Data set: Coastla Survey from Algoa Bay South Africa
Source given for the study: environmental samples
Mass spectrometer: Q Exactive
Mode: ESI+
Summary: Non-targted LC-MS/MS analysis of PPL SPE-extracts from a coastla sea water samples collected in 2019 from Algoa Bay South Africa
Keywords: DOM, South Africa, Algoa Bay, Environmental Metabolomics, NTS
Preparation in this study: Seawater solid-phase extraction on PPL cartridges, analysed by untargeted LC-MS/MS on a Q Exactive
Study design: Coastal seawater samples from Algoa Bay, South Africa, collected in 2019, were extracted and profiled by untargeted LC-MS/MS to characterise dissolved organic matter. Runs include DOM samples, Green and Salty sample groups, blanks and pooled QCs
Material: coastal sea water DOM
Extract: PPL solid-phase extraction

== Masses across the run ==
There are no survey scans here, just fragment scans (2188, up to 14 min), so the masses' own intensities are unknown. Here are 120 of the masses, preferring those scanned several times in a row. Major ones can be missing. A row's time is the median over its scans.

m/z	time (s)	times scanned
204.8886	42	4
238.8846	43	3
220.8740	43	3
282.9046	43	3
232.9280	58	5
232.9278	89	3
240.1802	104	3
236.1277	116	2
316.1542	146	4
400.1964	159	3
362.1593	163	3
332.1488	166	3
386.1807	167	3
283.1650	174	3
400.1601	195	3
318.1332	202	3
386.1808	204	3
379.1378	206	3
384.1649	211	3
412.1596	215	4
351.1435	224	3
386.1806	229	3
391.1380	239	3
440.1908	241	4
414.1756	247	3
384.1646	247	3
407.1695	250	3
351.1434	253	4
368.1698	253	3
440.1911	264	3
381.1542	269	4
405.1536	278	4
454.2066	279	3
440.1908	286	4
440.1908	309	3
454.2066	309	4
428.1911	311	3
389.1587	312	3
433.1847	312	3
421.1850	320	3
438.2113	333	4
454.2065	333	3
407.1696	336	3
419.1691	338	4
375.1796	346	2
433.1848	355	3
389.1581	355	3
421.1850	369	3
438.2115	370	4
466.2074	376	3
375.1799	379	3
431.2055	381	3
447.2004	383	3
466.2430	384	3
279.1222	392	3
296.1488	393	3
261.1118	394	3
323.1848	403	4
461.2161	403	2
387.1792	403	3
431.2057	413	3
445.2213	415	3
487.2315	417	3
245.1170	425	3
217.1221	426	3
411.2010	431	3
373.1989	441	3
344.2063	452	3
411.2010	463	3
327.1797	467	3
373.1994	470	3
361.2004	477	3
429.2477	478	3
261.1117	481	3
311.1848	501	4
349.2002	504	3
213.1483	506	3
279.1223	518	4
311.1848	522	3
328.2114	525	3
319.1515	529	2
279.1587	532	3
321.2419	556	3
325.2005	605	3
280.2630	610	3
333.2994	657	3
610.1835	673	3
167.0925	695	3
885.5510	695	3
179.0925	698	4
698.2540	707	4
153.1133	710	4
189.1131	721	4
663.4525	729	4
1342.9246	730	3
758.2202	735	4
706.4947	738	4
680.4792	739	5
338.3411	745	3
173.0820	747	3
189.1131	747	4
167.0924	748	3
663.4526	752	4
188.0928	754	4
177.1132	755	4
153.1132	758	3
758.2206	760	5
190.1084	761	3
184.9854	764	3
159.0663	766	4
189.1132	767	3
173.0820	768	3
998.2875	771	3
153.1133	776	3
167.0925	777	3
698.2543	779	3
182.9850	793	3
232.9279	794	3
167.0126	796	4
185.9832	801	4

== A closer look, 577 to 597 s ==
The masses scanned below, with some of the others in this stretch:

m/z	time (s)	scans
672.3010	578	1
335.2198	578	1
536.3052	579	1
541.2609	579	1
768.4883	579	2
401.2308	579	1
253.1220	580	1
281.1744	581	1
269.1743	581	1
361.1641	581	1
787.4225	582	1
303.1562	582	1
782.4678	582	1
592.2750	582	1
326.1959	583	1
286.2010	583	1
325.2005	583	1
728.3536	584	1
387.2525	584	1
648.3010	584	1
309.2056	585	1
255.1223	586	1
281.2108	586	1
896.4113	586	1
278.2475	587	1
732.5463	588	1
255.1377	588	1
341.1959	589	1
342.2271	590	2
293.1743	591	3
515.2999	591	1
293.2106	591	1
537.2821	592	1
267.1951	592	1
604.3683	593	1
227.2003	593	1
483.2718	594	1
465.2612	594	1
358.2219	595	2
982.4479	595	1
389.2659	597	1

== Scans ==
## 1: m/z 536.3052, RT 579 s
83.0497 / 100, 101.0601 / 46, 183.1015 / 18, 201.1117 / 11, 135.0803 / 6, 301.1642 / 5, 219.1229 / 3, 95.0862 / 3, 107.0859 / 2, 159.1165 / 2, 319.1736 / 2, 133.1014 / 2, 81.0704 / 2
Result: C25H46NO11+; most likely C25H42O11 as [M+NH4]+. No structure assigned. Confidence 0.93.

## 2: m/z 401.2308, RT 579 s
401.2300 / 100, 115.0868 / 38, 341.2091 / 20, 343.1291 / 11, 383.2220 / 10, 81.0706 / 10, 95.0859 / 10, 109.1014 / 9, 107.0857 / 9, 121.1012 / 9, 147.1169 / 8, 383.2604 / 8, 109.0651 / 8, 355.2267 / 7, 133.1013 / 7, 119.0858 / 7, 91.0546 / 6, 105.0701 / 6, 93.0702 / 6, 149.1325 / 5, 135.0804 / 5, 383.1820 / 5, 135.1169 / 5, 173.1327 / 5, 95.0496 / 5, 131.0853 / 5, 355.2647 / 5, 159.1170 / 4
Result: Mass differences fit H2O to 383.2220, CH2O2 to 355.2267. Fragments with one fitting formula: 121.1012 C9H13+, 115.0868 C5H11N2O+, 109.1014 C8H13+, 107.0857 C8H11+, 95.0859 C7H11+.

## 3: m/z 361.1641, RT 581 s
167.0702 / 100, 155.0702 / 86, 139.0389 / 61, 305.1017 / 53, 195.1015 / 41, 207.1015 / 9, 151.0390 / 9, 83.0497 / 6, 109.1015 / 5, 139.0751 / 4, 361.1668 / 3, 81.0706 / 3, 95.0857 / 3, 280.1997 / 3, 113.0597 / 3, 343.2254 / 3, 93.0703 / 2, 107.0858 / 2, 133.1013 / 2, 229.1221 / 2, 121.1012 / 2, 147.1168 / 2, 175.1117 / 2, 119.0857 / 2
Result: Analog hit: Arzanol | CCc1oc(=O)c(Cc2c(O)c(CC=C(C)C)c(O)c(C(C)=O)c2O)c(O)c1C | [M+H]+ | delta -42.0106 | -C2H2O. 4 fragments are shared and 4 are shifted. So [M+H]+ of C20H24O6. The scaffold is a hypothesis.

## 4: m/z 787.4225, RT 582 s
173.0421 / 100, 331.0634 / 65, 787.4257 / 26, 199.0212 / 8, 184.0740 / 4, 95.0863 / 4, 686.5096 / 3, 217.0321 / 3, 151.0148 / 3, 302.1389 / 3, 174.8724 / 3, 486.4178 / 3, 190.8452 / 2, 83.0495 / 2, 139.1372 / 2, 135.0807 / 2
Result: Likely Momordin Ic, CC1(C)CCC2(C(=O)O)CCC3(C)C(=CCC4C5(C)CCC(OC6OC(C(=O)O)C(O)C(OC7OCC(O)C(O)C7O)C6O)C(C)(C)C5CCC43C)C2C1 or a close isomer (C41H64O13, [M+Na]+). Confidence 0.89. Class: Prenol lipids.
Structure candidates for C41H64O13 [M+Na]+, most likely first:
0.49 Momordin Ic, CC1(C)CCC2(C(=O)O)CCC3(C)C(=CCC4C5(C)CCC(OC6OC(C(=O)O)C(O)C(OC7OCC(O)C(O)C7O)C6O)C(C)(C)C5CCC43C)C2C1
0.26 Narcissiflorine, CC1(C)CCC2(C(=O)O)CCC3(C)C(=CCC4C5(C)CCC(OC6OC(C(=O)O)C(OC7OC(CO)C(O)C7O)C(O)C6O)C(C)(C)C5CCC43C)C2C1
0.25 something else

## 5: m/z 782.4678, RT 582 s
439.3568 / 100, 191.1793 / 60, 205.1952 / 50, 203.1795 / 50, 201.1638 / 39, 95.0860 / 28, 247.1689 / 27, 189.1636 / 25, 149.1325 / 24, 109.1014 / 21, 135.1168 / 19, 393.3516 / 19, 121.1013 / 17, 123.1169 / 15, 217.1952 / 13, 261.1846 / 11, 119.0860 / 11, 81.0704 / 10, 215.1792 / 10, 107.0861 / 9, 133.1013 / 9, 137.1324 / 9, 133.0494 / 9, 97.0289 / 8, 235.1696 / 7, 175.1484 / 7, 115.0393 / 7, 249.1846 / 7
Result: Comes out with scan 4, and the two masses fit one molecule, C41H64O13, as [M+Na]+ there and [M+NH4]+ here. So this ion is probably C41H68NO13+.

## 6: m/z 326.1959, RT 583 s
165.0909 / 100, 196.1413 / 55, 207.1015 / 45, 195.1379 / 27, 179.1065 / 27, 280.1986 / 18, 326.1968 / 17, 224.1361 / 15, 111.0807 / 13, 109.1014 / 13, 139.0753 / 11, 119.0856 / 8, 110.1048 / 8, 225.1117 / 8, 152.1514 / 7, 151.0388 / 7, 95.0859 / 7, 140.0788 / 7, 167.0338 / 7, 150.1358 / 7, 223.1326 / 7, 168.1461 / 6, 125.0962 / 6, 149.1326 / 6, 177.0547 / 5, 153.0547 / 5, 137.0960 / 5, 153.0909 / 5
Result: Ion formula C17H28NO5+; adduct and structure open. Confidence 0.92.

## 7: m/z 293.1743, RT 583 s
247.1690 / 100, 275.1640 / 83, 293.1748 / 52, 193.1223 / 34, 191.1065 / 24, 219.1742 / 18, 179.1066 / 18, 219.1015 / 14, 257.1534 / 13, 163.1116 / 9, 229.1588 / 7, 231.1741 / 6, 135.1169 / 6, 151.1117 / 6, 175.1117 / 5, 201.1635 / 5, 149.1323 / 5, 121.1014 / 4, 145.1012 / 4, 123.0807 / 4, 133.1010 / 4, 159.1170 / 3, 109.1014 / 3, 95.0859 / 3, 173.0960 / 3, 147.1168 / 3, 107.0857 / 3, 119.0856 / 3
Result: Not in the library, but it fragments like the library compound (CC(C(=O)O)=C1CCC2(C)CCC(=O)C(C)C2C1=O) offset by +28.0313 = +C2H4. (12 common, 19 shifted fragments) That gives C17H24O4 ([M+H]+). Treat the relationship as a lead only.

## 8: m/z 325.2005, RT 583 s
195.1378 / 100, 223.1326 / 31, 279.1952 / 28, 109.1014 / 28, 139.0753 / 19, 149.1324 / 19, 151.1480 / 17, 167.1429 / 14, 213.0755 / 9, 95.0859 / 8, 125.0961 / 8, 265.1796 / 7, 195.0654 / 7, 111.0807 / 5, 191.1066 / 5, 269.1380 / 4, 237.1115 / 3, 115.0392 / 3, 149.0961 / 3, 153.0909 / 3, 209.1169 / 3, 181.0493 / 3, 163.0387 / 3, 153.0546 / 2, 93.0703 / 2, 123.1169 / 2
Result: Ion formula C18H29O5+; adduct and structure open. Confidence 0.99.

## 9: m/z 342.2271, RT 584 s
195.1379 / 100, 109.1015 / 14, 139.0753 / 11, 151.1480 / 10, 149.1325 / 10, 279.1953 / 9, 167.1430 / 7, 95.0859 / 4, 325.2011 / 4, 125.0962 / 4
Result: Ion formula C18H32NO5+; adduct and structure open. Confidence 0.98.

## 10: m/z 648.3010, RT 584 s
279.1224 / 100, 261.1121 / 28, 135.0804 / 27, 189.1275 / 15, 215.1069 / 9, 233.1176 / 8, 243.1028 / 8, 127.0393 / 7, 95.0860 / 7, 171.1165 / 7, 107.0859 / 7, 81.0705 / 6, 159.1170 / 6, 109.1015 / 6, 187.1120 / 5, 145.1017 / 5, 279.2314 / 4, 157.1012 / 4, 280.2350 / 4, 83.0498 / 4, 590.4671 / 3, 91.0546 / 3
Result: Fragments with one fitting formula: 159.1170 C12H15+, 127.0393 C6H7O3+, 107.0859 C8H11+, 95.0860 C7H11+, 81.0705 C6H9+.

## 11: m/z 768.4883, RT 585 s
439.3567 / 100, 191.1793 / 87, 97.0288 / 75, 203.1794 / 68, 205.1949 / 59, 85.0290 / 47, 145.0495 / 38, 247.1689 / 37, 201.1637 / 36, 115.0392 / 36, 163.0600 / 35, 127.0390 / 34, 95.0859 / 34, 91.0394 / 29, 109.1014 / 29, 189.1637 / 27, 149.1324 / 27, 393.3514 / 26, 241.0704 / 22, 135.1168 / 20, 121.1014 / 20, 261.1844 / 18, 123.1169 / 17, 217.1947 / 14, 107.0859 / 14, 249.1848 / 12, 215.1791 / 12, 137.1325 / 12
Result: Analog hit: Zingibroside R1 | CC1(C)CCC2(C(=O)O)CCC3(C)C(=CCC4C5(C)CCC(OC6OC(C(=O)O)C(O)C(O)C6OC6OC(CO)C(O)C(O)C6O)C(C)(C)C5CCC43C)C2C1 | [M+NH4]+ | delta -43.9898 | -CO2. (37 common, 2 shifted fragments) Likely C41H66O12, observed as [M+NH4]+. Probably a carboxyl group missing; the site is not known. The scaffold is a hypothesis.

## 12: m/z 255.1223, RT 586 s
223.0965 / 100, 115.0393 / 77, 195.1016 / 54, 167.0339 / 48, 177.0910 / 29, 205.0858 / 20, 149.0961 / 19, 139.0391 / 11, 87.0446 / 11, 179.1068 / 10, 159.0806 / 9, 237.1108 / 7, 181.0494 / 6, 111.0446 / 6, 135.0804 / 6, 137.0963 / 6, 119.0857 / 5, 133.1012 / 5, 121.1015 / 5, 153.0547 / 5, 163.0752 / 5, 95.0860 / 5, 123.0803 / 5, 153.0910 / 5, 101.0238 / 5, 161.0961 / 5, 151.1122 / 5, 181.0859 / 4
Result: C13H19O5+; most likely C13H18O5 as [M+H]+. No structure assigned. Confidence 0.91.

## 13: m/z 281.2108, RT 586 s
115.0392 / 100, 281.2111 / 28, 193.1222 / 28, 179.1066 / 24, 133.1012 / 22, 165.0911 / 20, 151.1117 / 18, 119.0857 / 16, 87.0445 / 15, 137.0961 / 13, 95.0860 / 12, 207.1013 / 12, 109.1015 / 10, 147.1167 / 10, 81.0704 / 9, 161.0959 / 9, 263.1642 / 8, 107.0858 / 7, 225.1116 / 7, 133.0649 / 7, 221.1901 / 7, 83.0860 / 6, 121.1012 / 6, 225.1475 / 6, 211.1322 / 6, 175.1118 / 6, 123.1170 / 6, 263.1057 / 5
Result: Ion formula C17H29O3+; adduct and structure open. Confidence 0.96.

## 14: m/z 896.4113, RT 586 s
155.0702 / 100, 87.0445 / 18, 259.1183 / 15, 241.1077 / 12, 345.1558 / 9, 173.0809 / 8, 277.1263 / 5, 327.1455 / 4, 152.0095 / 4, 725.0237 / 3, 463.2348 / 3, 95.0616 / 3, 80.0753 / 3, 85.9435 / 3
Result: Likely CC(O)CC(=O)OC(C)CC(=O)OC(C)CC(=O)OC(C)CC(=O)OC(C)CC(=O)OC(C)CC(=O)OC(C)CC(=O)OC(C)CC(=O)OC(C)CC(=O)OC(C)CC(=O)O (C40H62O21, [M+NH4]+). Confidence 0.71. Class: Carboxylic acids and derivatives.
Structure candidates for C40H62O21 [M+NH4]+, most likely first:
0.71 CC(O)CC(=O)OC(C)CC(=O)OC(C)CC(=O)OC(C)CC(=O)OC(C)CC(=O)OC(C)CC(=O)OC(C)CC(=O)OC(C)CC(=O)OC(C)CC(=O)OC(C)CC(=O)O
0.29 something else

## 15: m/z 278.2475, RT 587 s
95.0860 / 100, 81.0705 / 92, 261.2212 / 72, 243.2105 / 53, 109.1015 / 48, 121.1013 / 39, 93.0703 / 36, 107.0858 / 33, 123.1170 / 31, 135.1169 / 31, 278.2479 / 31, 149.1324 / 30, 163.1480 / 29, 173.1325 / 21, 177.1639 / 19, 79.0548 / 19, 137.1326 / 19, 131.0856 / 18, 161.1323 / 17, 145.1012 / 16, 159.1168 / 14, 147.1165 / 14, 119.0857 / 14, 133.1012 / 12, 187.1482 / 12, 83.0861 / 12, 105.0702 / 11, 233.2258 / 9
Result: Ion formula C18H32NO+; adduct and structure open. Confidence 0.96.

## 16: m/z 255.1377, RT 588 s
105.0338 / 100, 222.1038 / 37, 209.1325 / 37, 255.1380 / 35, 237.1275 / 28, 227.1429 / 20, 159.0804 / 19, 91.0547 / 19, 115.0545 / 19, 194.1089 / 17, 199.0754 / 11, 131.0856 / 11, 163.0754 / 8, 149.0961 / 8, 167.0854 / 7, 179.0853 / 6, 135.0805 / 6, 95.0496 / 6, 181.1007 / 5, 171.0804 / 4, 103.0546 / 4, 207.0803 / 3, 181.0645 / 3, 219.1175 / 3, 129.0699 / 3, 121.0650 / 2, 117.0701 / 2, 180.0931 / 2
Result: Ion formula C17H19O2+; adduct and structure open. Confidence 1.00.

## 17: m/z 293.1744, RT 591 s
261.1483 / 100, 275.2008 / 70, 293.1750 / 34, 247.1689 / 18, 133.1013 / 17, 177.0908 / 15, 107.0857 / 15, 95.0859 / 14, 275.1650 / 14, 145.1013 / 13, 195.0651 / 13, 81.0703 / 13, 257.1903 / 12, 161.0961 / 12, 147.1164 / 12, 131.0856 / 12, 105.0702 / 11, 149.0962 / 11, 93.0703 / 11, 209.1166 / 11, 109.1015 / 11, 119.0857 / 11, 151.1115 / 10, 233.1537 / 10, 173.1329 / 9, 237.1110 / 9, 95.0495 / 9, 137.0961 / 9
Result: Ion formula C17H25O4+; adduct and structure open. Confidence 0.99.

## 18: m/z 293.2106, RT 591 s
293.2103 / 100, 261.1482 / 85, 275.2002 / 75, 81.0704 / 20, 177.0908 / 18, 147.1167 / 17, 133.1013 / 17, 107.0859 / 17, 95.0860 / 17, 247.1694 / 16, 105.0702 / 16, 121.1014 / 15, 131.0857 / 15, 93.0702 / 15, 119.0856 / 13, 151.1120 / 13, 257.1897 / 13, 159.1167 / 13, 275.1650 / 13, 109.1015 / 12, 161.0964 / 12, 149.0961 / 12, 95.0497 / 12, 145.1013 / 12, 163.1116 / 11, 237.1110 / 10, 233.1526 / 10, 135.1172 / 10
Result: Mass differences fit H2O to 275.2002, 2 H2O to 257.1897, C2H6O to 247.1694. Ion formula C18H29O3+; adduct and structure open. Confidence 1.00.
Structure candidates for C18H28O3 [M+H]+, most likely first:
0.15 FA 18:4+1O, CCC=CCC1C(=O)C=CC1CCCCCCCC(=O)O
0.85 something else

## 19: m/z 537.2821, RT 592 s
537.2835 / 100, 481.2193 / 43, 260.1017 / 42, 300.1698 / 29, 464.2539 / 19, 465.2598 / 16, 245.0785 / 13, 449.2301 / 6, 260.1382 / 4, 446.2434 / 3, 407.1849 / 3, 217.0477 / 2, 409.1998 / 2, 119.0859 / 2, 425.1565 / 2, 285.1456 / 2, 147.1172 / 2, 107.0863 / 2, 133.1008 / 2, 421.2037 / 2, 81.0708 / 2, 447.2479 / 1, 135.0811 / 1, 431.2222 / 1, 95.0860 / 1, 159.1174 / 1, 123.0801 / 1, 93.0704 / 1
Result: Best ion formula, uncertain: C30H42NaO7+. Confidence 0.65.

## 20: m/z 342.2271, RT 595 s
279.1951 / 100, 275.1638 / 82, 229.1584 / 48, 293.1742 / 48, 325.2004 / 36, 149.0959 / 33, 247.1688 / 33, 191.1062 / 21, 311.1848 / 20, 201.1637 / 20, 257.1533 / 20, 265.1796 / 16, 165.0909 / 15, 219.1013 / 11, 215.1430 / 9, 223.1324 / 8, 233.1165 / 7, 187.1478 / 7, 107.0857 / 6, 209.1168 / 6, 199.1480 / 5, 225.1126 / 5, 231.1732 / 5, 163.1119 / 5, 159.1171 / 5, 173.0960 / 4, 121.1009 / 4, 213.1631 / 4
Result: Ion formula C18H32NO5+; adduct and structure open. Confidence 1.00.

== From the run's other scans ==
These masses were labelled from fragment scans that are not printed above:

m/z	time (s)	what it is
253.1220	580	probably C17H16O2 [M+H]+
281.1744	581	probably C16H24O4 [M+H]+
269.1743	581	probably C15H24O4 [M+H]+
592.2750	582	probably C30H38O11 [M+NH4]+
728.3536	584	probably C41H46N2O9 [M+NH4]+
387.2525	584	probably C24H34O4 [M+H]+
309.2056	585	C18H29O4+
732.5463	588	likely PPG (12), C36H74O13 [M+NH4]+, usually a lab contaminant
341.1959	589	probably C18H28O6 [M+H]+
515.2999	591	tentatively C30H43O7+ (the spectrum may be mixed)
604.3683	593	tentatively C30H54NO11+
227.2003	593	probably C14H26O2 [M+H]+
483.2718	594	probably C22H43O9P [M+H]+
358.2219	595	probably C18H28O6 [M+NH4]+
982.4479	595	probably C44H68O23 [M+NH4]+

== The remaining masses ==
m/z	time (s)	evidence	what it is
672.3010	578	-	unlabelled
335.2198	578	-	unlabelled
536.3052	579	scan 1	probably C25H42O11 [M+NH4]+
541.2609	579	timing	probably [M+Na]+ of the molecule that gives 536.3052 (C25H42O11)
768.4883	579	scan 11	probably C41H66O12 [M+NH4]+
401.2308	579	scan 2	unlabelled
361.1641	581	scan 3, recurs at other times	probably C20H24O6 [M+H]+ (perhaps background, or a peak's tail)
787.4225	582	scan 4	likely Momordin Ic or an isomer, C41H64O13 [M+Na]+
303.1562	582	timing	probably [M+Na]+ of the molecule that gives 281.1744 (C16H24O4)
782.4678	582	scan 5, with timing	probably [M+NH4]+ of the molecule that gives 787.4225 (likely Momordin Ic or an isomer)
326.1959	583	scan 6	C17H28NO5+
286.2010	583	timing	probably [M+NH4]+ of the molecule that gives 269.1743 (C15H24O4)
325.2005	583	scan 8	C18H29O5+
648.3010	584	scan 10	unlabelled
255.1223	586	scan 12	probably C13H18O5 [M+H]+
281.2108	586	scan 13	C17H29O3+
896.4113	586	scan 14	likely CC(O)CC(=O)OC(C)CC(=O)OC(C)CC(=O)OC(C)CC(=O)OC(C)CC(=O)OC(C)CC(=O)OC(C)CC(=O)OC(C)CC(=O)OC(C)CC(=O)OC(C)CC(=O)O, C40H62O21 [M+NH4]+
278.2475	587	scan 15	C18H32NO+
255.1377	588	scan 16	C17H19O2+
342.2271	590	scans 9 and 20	C18H32NO5+
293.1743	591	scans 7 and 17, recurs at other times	probably C17H24O4 [M+H]+ (perhaps background, or a peak's tail)
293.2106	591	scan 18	C18H29O3+
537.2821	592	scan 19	tentatively C30H42NaO7+
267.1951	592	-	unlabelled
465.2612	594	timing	probably [M+H-H2O]+ of the molecule that gives 483.2718 (C22H43O9P)
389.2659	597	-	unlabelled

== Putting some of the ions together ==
- At 579 s, 2 masses probably come from one molecule, C25H42O11: 536.3052 [M+NH4]+ and 541.2609 [M+Na]+.
- At 581 s, 2 masses probably come from one molecule, C16H24O4: 281.1744 [M+H]+ and 303.1562 [M+Na]+.
- At 581 s, 2 masses probably come from one molecule, C15H24O4: 269.1743 [M+H]+ and 286.2010 [M+NH4]+.
- At 582 s, 2 masses probably come from one molecule, likely Momordin Ic or an isomer (C41H64O13): 787.4225 [M+Na]+ and 782.4678 [M+NH4]+.
- At 594 s, 2 masses probably come from one molecule, C22H43O9P: 483.2718 [M+H]+ and 465.2612 [M+H-H2O]+.